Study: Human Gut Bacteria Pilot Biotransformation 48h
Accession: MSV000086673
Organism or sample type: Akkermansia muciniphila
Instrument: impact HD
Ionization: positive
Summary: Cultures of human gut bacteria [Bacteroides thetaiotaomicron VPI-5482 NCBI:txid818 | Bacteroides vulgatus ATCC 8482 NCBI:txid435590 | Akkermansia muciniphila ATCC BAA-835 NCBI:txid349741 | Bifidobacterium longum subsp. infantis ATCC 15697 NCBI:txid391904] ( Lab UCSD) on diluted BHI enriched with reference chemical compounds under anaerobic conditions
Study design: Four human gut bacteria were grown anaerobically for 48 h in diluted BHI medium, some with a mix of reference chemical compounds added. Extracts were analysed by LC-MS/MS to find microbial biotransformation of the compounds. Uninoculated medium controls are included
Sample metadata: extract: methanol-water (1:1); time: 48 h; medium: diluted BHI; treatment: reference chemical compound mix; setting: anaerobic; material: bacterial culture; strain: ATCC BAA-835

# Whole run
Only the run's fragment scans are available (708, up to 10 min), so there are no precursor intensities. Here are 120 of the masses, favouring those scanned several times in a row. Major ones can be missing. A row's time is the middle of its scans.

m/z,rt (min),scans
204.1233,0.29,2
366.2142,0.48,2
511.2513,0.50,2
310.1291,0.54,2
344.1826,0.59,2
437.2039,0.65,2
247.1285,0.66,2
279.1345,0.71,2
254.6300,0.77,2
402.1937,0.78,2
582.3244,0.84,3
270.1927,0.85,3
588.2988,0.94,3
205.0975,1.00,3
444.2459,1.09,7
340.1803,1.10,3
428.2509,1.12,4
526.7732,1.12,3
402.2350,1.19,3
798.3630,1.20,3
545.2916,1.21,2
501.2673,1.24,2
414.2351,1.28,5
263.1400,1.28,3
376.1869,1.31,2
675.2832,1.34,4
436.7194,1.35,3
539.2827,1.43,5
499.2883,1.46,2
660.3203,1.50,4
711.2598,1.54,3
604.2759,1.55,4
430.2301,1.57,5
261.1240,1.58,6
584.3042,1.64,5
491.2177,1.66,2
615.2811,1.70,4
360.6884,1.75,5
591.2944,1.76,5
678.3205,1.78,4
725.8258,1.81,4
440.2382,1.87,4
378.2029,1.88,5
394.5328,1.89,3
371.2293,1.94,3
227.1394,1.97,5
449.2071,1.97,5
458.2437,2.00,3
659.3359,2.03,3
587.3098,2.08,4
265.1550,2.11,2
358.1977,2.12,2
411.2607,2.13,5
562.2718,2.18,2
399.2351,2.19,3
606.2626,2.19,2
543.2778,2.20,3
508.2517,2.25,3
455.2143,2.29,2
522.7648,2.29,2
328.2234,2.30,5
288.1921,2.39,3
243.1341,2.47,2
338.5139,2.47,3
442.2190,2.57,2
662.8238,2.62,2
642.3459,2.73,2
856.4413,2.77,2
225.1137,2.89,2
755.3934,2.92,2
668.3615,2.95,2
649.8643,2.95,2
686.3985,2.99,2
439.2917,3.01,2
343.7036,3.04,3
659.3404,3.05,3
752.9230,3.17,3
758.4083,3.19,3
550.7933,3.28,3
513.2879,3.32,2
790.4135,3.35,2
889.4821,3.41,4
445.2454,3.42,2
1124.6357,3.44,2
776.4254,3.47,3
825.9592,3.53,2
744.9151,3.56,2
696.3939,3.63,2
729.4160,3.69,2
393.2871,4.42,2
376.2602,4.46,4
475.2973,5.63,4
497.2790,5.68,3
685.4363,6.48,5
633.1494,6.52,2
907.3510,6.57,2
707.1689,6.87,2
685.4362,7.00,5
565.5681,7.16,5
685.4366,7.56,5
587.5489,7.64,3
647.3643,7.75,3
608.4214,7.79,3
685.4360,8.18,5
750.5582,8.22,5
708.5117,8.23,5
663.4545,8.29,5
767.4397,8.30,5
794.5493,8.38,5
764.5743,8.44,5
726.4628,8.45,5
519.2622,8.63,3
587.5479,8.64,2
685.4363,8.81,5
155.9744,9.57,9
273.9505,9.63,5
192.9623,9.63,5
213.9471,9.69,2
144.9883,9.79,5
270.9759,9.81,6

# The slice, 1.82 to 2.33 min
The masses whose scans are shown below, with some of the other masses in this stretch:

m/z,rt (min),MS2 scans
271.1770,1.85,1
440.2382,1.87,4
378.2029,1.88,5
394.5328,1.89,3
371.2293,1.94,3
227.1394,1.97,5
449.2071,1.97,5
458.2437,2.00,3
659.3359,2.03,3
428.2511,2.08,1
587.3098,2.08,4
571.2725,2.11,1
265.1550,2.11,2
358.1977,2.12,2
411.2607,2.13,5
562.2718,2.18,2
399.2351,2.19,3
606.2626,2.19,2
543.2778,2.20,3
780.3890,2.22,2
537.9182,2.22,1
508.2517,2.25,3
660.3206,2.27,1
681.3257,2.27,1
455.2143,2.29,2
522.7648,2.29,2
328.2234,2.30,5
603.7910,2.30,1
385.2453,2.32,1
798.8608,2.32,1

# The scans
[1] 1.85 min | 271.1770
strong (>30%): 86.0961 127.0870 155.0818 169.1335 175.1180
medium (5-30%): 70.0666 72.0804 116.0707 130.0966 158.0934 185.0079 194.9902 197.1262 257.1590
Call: Tentative composition C12H23N4O3+. Possibly formed in the source.
Peak assignments: 72.0804 = C4H10N+; 86.0961 = C5H12N+; 116.0707 = C5H10NO2+; 127.0870 = C6H11N2O+; 130.0966 = C5H12N3O+; 155.0818 = C7H11N2O2+; 158.0934 = C6H12N3O2+; 169.1335 = C9H17N2O+

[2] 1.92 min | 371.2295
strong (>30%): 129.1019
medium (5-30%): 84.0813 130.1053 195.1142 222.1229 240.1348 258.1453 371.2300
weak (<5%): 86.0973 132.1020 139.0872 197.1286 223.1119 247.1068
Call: The ion is C17H31N4O5+.
Peak assignments: 84.0813 = C5H10N+; 86.0973 = C5H12N+; 139.0872 = C7H11N2O+; 240.1348 = C11H18N3O3+; 258.1453 = C11H20N3O4+; 371.2300 = C17H31N4O5+ (precursor)
Possible structures (probability): 0.06 Glu-Lys-Leu, CC(C)CC(NC(=O)C(CCCCN)NC(=O)C(N)CCC(=O)O)C(=O)O as [M+H-H2O]+; 0.04 CC(C)CC(NC(=O)C(CCCCN)NC(=O)C1CCC(=O)N1)C(=O)O as [M+H]+ (in silico); 0.04 Glu-Lys-Ile, CCC(C)C(NC(=O)C(CCCCN)NC(=O)C(N)CCC(=O)O)C(=O)O as [M+H-H2O]+; 0.86 other

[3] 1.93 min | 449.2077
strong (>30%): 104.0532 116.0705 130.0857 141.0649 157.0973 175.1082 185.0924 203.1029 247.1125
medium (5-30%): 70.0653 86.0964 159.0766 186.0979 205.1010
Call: [M+H]+ of C18H32N4O7S; a weak lead is CSCCC(NC(=O)C(NC(=O)C(N)C(C)O)C(C)O)C(=O)N1CCCC1C(=O)O or something close to it.
Peak assignments: 70.0653 = C4H8N+; 86.0964 = C5H12N+; 104.0532 = C4H10NS+; 116.0705 = C5H10NO2+; 130.0857 = C6H12NO2+; 157.0973 = C7H13N2O2+; 159.0766 = C6H11N2O3+; 175.1082 = C7H15N2O3+; 185.0924 = C8H13N2O3+; 203.1029 = C8H15N2O4+

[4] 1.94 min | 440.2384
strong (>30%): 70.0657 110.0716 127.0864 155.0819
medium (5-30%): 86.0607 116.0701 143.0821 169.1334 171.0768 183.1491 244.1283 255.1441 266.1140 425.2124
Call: Low-mass fragments fit 171.0768 C7H11N2O3+, 169.1334 C9H17N2O+, 155.0819 C7H11N2O2+, 143.0821 C6H11N2O2+, 127.0864 C6H11N2O+, 110.0716 C5H8N3+, 70.0657 C4H8N+. Often a marker: 110.0716 (histidine immonium), 70.0657 (proline immonium); isomers are possible.

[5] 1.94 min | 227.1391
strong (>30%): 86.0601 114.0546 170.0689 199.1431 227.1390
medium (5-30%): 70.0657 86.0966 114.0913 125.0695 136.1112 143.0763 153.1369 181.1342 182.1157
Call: [M+H]+ of C11H18N2O3; a weak lead is cyclo(L-Leu-L-4-Hyp), CC(C)CC1NC(=O)C2CC(O)CN2C1=O or something close to it.
Peak assignments: 70.0657 = C4H8N+; 86.0601 = C4H8NO+; 86.0966 = C5H12N+; 114.0546 = C5H8NO2+; 114.0913 = C6H12NO+; 170.0689 = C7H10N2O3+•; 181.1342 = C10H17N2O+; 227.1390 = C11H19N2O3+ (precursor)
Possible structures for C11H18N2O3 [M+H]+ (probability): 0.15 cyclo(L-Leu-L-4-Hyp), CC(C)CC1NC(=O)C2CC(O)CN2C1=O; 0.15 CC(C)CC1NC(=O)C2C(O)CCN2C1=O; 0.05 CCC(C)C1NC(=O)C2CC(O)CN2C1=O; 0.05 CCC(C)C1NC(=O)C2C(O)CCN2C1=O; 0.04 cyclo(2-Hydroxy-Pro-Leu), CC(C)CC1NC(=O)C2(O)CCCN2C1=O; 0.56 other

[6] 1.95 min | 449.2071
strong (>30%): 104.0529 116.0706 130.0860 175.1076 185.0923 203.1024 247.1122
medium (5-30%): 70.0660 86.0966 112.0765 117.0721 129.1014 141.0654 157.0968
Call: [M+H]+ of C18H32N4O7S; a weak lead is CSCCC(NC(=O)C(NC(=O)C(N)C(C)O)C(C)O)C(=O)N1CCCC1C(=O)O or something close to it.
Peak assignments: 70.0660 = C4H8N+; 86.0966 = C5H12N+; 104.0529 = C4H10NS+; 112.0765 = C6H10NO+; 116.0706 = C5H10NO2+; 130.0860 = C6H12NO2+; 141.0654 = C6H9N2O2+; 157.0968 = C7H13N2O2+; 175.1076 = C7H15N2O3+; 185.0923 = C8H13N2O3+; 203.1024 = C8H15N2O4+; 247.1122 = C10H19N2O3S+

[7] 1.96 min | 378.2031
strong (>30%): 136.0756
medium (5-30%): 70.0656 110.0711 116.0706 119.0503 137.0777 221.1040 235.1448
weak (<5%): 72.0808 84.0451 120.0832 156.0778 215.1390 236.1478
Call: Likely Tyr-Val-Pro, CC(C)C(NC(=O)C(N)Cc1ccc(O)cc1)C(=O)N1CCCC1C(=O)O or a close isomer (C19H27N3O5, [M+H]+).
Peak assignments: 70.0656 = C4H8N+; 72.0808 = C4H10N+; 110.0711 = C5H8N3+; 116.0706 = C5H10NO2+; 119.0503 = C8H7O+; 136.0756 = C8H10NO+; 235.1448 = C13H19N2O2+

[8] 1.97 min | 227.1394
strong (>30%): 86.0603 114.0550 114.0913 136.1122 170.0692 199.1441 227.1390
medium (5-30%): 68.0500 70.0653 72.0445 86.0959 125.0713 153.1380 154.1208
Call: Tentative: cyclo(L-Leu-L-4-Hyp) (C11H18N2O3, [M+H]+), CC(C)CC1NC(=O)C2CC(O)CN2C1=O, or a close isomer.
Peak assignments: 68.0500 = C4H6N+; 70.0653 = C4H8N+; 72.0445 = C3H6NO+; 86.0603 = C4H8NO+; 86.0959 = C5H12N+; 114.0550 = C5H8NO2+; 114.0913 = C6H12NO+; 136.1122 = C9H14N+; 153.1380 = C9H17N2+; 170.0692 = C7H10N2O3+•; 199.1441 = C10H19N2O2+; 227.1390 = C11H19N2O3+ (precursor)

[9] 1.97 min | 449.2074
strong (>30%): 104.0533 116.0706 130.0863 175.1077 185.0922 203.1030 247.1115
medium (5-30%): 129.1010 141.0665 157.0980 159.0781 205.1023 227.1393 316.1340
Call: [M+H]+ of C18H32N4O7S; a weak lead is CSCCC(NC(=O)C(NC(=O)C(N)C(C)O)C(C)O)C(=O)N1CCCC1C(=O)O or something close to it.
Peak assignments: 104.0533 = C4H10NS+; 116.0706 = C5H10NO2+; 130.0863 = C6H12NO2+; 141.0665 = C6H9N2O2+; 157.0980 = C7H13N2O2+; 175.1077 = C7H15N2O3+; 185.0922 = C8H13N2O3+; 203.1030 = C8H15N2O4+; 205.1023 = C16H13+; 227.1393 = C11H19N2O3+; 247.1115 = C10H19N2O3S+; 316.1340 = C15H24O5S+•

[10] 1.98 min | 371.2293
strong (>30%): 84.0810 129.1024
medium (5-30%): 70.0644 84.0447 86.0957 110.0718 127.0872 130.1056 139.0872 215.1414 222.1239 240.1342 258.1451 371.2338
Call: The ion is C17H31N4O5+.
Peak assignments: 70.0644 = C4H8N+; 84.0447 = C4H6NO+; 84.0810 = C5H10N+; 86.0957 = C5H12N+; 110.0718 = C5H8N3+; 127.0872 = C6H11N2O+; 139.0872 = C7H11N2O+; 222.1239 = C11H16N3O2+; 240.1342 = C11H18N3O3+; 258.1451 = C11H20N3O4+; 371.2338 = C17H31N4O5+ (precursor)
Possible structures (probability): 0.06 Glu-Lys-Leu, CC(C)CC(NC(=O)C(CCCCN)NC(=O)C(N)CCC(=O)O)C(=O)O as [M+H-H2O]+; 0.04 CC(C)CC(NC(=O)C(CCCCN)NC(=O)C1CCC(=O)N1)C(=O)O as [M+H]+ (in silico); 0.04 Glu-Lys-Ile, CCC(C)C(NC(=O)C(CCCCN)NC(=O)C(N)CCC(=O)O)C(=O)O as [M+H-H2O]+; 0.86 other

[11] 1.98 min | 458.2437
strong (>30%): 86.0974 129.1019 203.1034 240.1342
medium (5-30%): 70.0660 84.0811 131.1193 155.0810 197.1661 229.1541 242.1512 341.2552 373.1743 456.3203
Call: Low-mass fragments fit 84.0811 C5H10N+. Often a marker: 84.0811 (lysine or pipecolate immonium); isomers are possible.

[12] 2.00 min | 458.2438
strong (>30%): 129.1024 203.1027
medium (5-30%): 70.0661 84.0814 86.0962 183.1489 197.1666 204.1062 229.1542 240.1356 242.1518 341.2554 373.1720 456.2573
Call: Low-mass fragments fit 86.0962 C5H12N+. Often a marker: 86.0962 (leucine or isoleucine immonium); isomers are possible.

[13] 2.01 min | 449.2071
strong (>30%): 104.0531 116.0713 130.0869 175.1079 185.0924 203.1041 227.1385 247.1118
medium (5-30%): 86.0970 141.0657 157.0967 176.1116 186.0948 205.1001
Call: [M+H]+ of C18H32N4O7S; a weak lead is CSCCC(NC(=O)C(NC(=O)C(N)C(C)O)C(C)O)C(=O)N1CCCC1C(=O)O or something close to it.
Peak assignments: 86.0970 = C5H12N+; 104.0531 = C4H10NS+; 116.0713 = C5H10NO2+; 130.0869 = C6H12NO2+; 141.0657 = C6H9N2O2+; 157.0967 = C7H13N2O2+; 175.1079 = C7H15N2O3+; 185.0924 = C8H13N2O3+; 205.1001 = C8H17N2O2S+; 227.1385 = C11H19N2O3+; 247.1118 = C10H19N2O3S+

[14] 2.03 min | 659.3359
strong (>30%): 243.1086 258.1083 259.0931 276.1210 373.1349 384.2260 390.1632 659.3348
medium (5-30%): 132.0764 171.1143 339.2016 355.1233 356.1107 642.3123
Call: Ion C27H47N8O11+, likely [M+H]+ of C27H46N8O11; structure open.
Peak assignments: 132.0764 = C4H10N3O2+; 258.1083 = C10H16N3O5+; 276.1210 = C11H14N7O2+; 339.2016 = C15H31O8+; 356.1107 = C15H14N7O4+; 373.1349 = C14H21N4O8+; 384.2260 = C19H32N2O6+•; 390.1632 = C14H24N5O8+; 659.3348 = C27H47N8O11+ (precursor)
Possible structures for C27H46N8O11 [M+H]+ (probability): 0.16 CCC(C)C(N)C(=O)NCC(=O)NC(C(=O)NC(CC(N)=O)C(=O)NC(CCC(N)=O)C(=O)NC(CCC(=O)O)C(=O)O)C(C)C (in silico); 0.84 other

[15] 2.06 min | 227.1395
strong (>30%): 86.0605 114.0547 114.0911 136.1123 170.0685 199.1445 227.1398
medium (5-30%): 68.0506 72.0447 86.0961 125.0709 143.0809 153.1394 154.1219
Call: Level 3: C11H18N2O3 | [M+H]+ | cyclo(L-Leu-L-4-Hyp) or isomer | CC(C)CC1NC(=O)C2CC(O)CN2C1=O.
Peak assignments: 68.0506 = C4H6N+; 72.0447 = C3H6NO+; 86.0605 = C4H8NO+; 86.0961 = C5H12N+; 114.0547 = C5H8NO2+; 114.0911 = C6H12NO+; 136.1123 = C9H14N+; 143.0809 = C6H11N2O2+; 153.1394 = C9H17N2+; 154.1219 = C9H16NO+; 170.0685 = C7H10N2O3+•; 199.1445 = C10H19N2O2+; 227.1398 = C11H19N2O3+ (precursor)

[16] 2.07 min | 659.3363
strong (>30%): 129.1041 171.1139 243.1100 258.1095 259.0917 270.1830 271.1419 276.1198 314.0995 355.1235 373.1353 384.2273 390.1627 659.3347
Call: Ion C27H47N8O11+, likely [M+H]+ of C27H46N8O11; structure open.
Peak assignments: 171.1139 = C8H15N2O2+; 259.0917 = C8H13N5O5+•; 271.1419 = C12H15N8+; 373.1353 = C14H21N4O8+; 384.2273 = C20H28N6O2+•; 390.1627 = C14H24N5O8+; 659.3347 = C27H47N8O11+ (precursor)
Possible structures for C27H46N8O11 [M+H]+ (probability): 0.16 CCC(C)C(N)C(=O)NCC(=O)NC(C(=O)NC(CC(N)=O)C(=O)NC(CCC(N)=O)C(=O)NC(CCC(=O)O)C(=O)O)C(C)C (in silico); 0.84 other

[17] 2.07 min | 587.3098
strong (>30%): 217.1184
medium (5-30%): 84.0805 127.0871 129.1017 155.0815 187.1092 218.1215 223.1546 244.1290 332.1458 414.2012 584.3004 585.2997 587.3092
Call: Low-mass fragments fit 155.0815 C7H11N2O2+, 127.0871 C6H11N2O+, 84.0805 C5H10N+.

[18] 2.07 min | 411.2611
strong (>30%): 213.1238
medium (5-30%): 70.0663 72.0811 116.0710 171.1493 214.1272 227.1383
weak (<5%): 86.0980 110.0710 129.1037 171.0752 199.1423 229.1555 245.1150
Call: Likely CC(C)C(N)C(=O)NC(C(=O)N1CCCC1C(=O)N1CCCC1C(=O)O)C(C)C or a close isomer (C20H34N4O5, [M+H]+). Likely class: Polypeptides.
Peak assignments: 72.0811 = C4H10N+; 116.0710 = C5H10NO2+; 171.1493 = C9H19N2O+; 213.1238 = C10H17N2O3+; 227.1383 = C11H19N2O3+

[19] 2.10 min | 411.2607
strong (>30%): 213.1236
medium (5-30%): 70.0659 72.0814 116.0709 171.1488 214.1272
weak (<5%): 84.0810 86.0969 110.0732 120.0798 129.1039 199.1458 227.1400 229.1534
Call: Likely CC(C)C(N)C(=O)NC(C(=O)N1CCCC1C(=O)N1CCCC1C(=O)O)C(C)C or a close isomer (C20H34N4O5, [M+H]+).
Peak assignments: 70.0659 = C4H8N+; 72.0814 = C4H10N+; 116.0709 = C5H10NO2+; 171.1488 = C9H19N2O+; 213.1236 = C10H17N2O3+

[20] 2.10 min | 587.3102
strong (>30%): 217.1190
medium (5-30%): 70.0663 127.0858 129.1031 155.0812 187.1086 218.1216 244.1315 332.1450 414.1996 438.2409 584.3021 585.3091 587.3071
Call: Unknown.

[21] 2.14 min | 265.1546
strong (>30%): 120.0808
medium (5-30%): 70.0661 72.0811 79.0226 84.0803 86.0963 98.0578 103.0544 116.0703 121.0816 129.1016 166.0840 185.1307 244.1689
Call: Ion C14H21N2O3+, likely [M+H]+ of C14H20N2O3; structure open.
Peak assignments: 70.0661 = C4H8N+; 72.0811 = C4H10N+; 84.0803 = C5H10N+; 86.0963 = C5H12N+; 103.0544 = C8H7+; 116.0703 = C5H10NO2+; 120.0808 = C8H10N+
Possible structures for C14H20N2O3 [M+H]+ (probability): 0.31 Valylphenylalanine, CC(C)C(N)C(=O)NC(Cc1ccccc1)C(=O)O; 0.06 Phenylalanylvaline, CC(C)C(NC(=O)C(N)Cc1ccccc1)C(=O)O; 0.63 other

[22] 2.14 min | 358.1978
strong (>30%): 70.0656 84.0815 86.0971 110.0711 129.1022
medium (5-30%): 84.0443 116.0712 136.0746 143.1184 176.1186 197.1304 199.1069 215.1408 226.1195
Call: Ion C16H28N3O6+, likely [M+H]+ of C16H27N3O6; structure open. Likely class: Carboxylic acids and derivatives.
Peak assignments: 70.0656 = C4H8N+; 84.0443 = C4H6NO+; 84.0815 = C5H10N+; 86.0971 = C5H12N+; 110.0711 = C5H8N3+; 116.0712 = C5H10NO2+; 143.1184 = C7H15N2O+; 176.1186 = C10H14N3+; 199.1069 = C9H15N2O3+; 226.1195 = C10H16N3O3+

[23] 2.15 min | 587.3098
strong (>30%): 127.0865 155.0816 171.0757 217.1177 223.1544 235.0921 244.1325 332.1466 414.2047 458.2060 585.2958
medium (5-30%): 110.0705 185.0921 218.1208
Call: Low-mass fragments fit 155.0816 C7H11N2O2+, 127.0865 C6H11N2O+.

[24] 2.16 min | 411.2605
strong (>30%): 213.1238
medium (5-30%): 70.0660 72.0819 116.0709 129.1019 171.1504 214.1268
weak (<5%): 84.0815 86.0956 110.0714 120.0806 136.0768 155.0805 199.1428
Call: [M+H]+ of C20H34N4O5; a weak lead is CC(C)C(N)C(=O)NC(C(=O)N1CCCC1C(=O)N1CCCC1C(=O)O)C(C)C or something close to it. Likely class: Polypeptides. A better scan would help confirm this.
Peak assignments: 70.0660 = C4H8N+; 116.0709 = C5H10NO2+; 171.1504 = C9H19N2O+; 213.1238 = C10H17N2O3+

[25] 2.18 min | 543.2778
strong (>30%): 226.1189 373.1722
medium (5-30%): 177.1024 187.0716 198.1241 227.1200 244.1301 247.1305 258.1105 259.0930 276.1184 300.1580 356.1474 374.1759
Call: Ion C23H39N6O9+, likely [M+H]+ of C23H38N6O9; structure open.
Peak assignments: 177.1024 = C10H13N2O+; 187.0716 = C7H11N2O4+; 198.1241 = C9H16N3O2+; 226.1189 = C10H16N3O3+; 244.1301 = C10H18N3O4+; 247.1305 = C11H15N6O+; 259.0930 = C10H15N2O6+; 276.1184 = C10H18N3O6+; 356.1474 = C17H24O8+•; 373.1722 = C15H25N4O7+

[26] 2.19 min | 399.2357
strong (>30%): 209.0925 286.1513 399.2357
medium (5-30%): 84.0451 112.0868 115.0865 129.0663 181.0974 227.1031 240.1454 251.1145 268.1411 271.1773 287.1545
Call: Ion C17H31N6O5+, likely [M+H]+ of C17H30N6O5; structure open.
Peak assignments: 84.0451 = C4H6NO+; 112.0868 = C5H10N3+; 115.0865 = C5H11N2O+; 129.0663 = C5H9N2O2+; 181.0974 = C9H13N2O2+; 209.0925 = C10H13N2O3+; 227.1031 = C10H15N2O4+; 240.1454 = C10H18N5O2+; 251.1145 = C11H15N4O3+; 268.1411 = C11H18N5O3+; 271.1773 = C12H23N4O3+; 286.1513 = C11H20N5O4+; 399.2357 = C17H31N6O5+ (precursor)

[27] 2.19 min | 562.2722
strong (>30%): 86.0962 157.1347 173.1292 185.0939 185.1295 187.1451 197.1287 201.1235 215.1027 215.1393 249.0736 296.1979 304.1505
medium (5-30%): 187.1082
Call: Ion C23H40N5O11+, likely [M+H]+ of C23H39N5O11; structure open. Likely class: Carboxylic acids and derivatives.
Peak assignments: 86.0962 = C5H12N+; 157.1347 = C8H17N2O+; 173.1292 = C8H17N2O2+; 185.1295 = C9H17N2O2+; 187.1082 = C8H15N2O3+; 187.1451 = C9H19N2O2+; 197.1287 = C10H17N2O2+; 201.1235 = C9H17N2O3+; 215.1027 = C9H15N2O4+; 215.1393 = C10H19N2O3+; 296.1979 = C15H26N3O3+; 304.1505 = C12H22N3O6+

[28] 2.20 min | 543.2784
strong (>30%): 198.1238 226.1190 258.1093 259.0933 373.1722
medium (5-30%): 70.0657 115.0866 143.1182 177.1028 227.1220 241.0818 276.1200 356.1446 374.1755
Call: Ion C23H39N6O9+, likely [M+H]+ of C23H38N6O9; structure open.
Peak assignments: 70.0657 = C4H8N+; 115.0866 = C5H11N2O+; 143.1182 = C7H15N2O+; 177.1028 = C10H13N2O+; 198.1238 = C9H16N3O2+; 226.1190 = C10H16N3O3+; 241.0818 = C10H13N2O5+; 258.1093 = C10H16N3O5+; 276.1200 = C10H18N3O6+; 373.1722 = C15H25N4O7+
Possible structures for C23H38N6O9 [M+H]+ (probability): 0.12 CCC(C)C(NC(=O)CN)C(=O)N1CCCC1C(=O)NC(CCC(N)=O)C(=O)NC(CCC(=O)O)C(=O)O (in silico); 0.09 CC(C)CC(NC(=O)CN)C(=O)N1CCCC1C(=O)NC(CCC(N)=O)C(=O)NC(CCC(=O)O)C(=O)O (in silico); 0.79 other

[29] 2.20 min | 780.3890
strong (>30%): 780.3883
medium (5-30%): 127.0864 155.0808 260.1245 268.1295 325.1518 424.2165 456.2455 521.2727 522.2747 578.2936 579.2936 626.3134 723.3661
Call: Ion C34H54N9O12+, likely [M+H]+ of C34H53N9O12; structure open.
Peak assignments: 127.0864 = C6H11N2O+; 155.0808 = C7H11N2O2+; 260.1245 = C10H18N3O5+; 268.1295 = C12H18N3O4+; 424.2165 = C14H30N7O8+; 579.2936 = C29H43N2O10+; 626.3134 = C27H44N7O10+; 723.3661 = C32H51N8O11+; 780.3883 = C34H54N9O12+ (precursor)
Possible structures for C34H53N9O12 [M+H]+ (probability): 0.19 CC(C)C(NC(=O)C1CCCN1C(=O)CNC(=O)C1CC(O)CN1C(=O)C1CCCN1C(=O)CN)C(=O)NCC(=O)N1CCCC1C(=O)NC(CO)C(=O)O (in silico); 0.81 other

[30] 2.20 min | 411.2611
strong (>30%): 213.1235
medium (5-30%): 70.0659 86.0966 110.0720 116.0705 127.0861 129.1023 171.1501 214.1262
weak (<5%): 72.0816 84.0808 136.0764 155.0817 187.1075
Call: Likely CC(C)C(N)C(=O)NC(C(=O)N1CCCC1C(=O)N1CCCC1C(=O)O)C(C)C or a close isomer (C20H34N4O5, [M+H]+).
Peak assignments: 70.0659 = C4H8N+; 84.0808 = C5H10N+; 86.0966 = C5H12N+; 110.0720 = C5H8N3+; 116.0705 = C5H10NO2+; 127.0861 = C6H11N2O+; 136.0764 = C8H10NO+; 171.1501 = C9H19N2O+; 213.1235 = C10H17N2O3+

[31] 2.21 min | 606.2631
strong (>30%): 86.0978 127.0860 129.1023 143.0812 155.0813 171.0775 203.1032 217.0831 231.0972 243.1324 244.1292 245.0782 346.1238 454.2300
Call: Ion C24H40N5O13+, likely [M+H]+ of C24H39N5O13; structure open. A better scan would help confirm this.
Peak assignments: 127.0860 = C6H11N2O+; 143.0812 = C6H11N2O2+; 155.0813 = C7H11N2O2+; 171.0775 = C7H11N2O3+; 203.1032 = C8H15N2O4+; 217.0831 = C8H13N2O5+; 231.0972 = C9H15N2O5+; 243.1324 = C9H17N5O3+•; 244.1292 = C10H18N3O4+; 346.1238 = C13H20N3O8+

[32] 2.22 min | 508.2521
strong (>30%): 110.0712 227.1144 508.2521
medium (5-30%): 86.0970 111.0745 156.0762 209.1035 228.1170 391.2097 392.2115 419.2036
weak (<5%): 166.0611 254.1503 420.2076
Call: Ion C22H34N7O7+, likely [M+H]+ of C22H33N7O7; structure open.
Peak assignments: 86.0970 = C5H12N+; 110.0712 = C5H8N3+; 156.0762 = C6H10N3O2+; 166.0611 = C7H8N3O2+; 209.1035 = C9H13N4O2+; 227.1144 = C9H15N4O3+; 391.2097 = C18H27N6O4+; 419.2036 = C19H27N6O5+; 508.2521 = C22H34N7O7+ (precursor)
Possible structures for C22H33N7O7 [M+H]+ (probability): 0.21 CCC(C)C(NC(=O)CNC(=O)C1CCC(=O)N1)C(=O)NC(Cc1cnc[nH]1)C(=O)NC(C)C(=O)O (in silico); 0.79 other

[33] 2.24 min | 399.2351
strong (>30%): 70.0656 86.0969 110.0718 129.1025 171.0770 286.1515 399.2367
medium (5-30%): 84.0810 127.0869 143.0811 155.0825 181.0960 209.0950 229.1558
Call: Low-mass fragments fit 171.0770 C7H11N2O3+, 127.0869 C6H11N2O+, 110.0718 C5H8N3+, 86.0969 C5H12N+, 84.0810 C5H10N+, 70.0656 C4H8N+. Often a marker: 110.0718 (histidine immonium), 86.0969 (leucine or isoleucine immonium), 84.0810 (lysine or pipecolate immonium); isomers are possible.

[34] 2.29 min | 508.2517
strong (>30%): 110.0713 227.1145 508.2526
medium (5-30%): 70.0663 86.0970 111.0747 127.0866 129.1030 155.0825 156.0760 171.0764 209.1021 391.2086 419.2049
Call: Ion C22H34N7O7+, likely [M+H]+ of C22H33N7O7; structure open. A better scan would help confirm this.
Peak assignments: 86.0970 = C5H12N+; 110.0713 = C5H8N3+; 127.0866 = C6H11N2O+; 155.0825 = C7H11N2O2+; 171.0764 = C7H11N2O3+; 209.1021 = C8H17O6+; 227.1145 = C9H15N4O3+; 391.2086 = C18H27N6O4+; 419.2049 = C19H27N6O5+; 508.2526 = C22H34N7O7+ (precursor)

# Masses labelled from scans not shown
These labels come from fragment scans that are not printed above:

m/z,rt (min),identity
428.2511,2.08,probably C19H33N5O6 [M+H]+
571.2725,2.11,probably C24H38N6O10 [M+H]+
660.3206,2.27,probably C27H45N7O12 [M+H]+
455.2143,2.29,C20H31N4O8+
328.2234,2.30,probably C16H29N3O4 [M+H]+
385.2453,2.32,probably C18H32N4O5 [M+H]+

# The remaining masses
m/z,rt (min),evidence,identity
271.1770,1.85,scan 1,tentatively C12H23N4O3+
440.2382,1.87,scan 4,no label
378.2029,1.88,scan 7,"likely Tyr-Val-Pro or an isomer, C19H27N3O5 [M+H]+"
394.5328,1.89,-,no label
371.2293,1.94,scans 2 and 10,C17H31N4O5+
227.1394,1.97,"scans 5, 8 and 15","tentatively cyclo(L-Leu-L-4-Hyp) or an isomer, C11H18N2O3 [M+H]+"
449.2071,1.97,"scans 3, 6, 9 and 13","tentatively CSCCC(NC(=O)C(NC(=O)C(N)C(C)O)C(C)O)C(=O)N1CCCC1C(=O)O or an isomer, C18H32N4O7S [M+H]+"
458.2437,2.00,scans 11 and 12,no label
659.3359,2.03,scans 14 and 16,probably C27H46N8O11 [M+H]+
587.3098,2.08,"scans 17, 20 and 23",no label
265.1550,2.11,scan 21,probably C14H20N2O3 [M+H]+
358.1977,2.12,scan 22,probably C16H27N3O6 [M+H]+
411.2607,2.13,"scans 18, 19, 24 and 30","likely CC(C)C(N)C(=O)NC(C(=O)N1CCCC1C(=O)N1CCCC1C(=O)O)C(C)C or an isomer, C20H34N4O5 [M+H]+"
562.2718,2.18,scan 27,probably C23H39N5O11 [M+H]+
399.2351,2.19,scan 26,probably C17H30N6O5 [M+H]+
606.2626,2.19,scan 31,probably C24H39N5O13 [M+H]+
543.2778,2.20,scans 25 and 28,probably C23H38N6O9 [M+H]+
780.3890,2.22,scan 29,probably C34H53N9O12 [M+H]+
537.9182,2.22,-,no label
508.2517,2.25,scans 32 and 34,probably C22H33N7O7 [M+H]+
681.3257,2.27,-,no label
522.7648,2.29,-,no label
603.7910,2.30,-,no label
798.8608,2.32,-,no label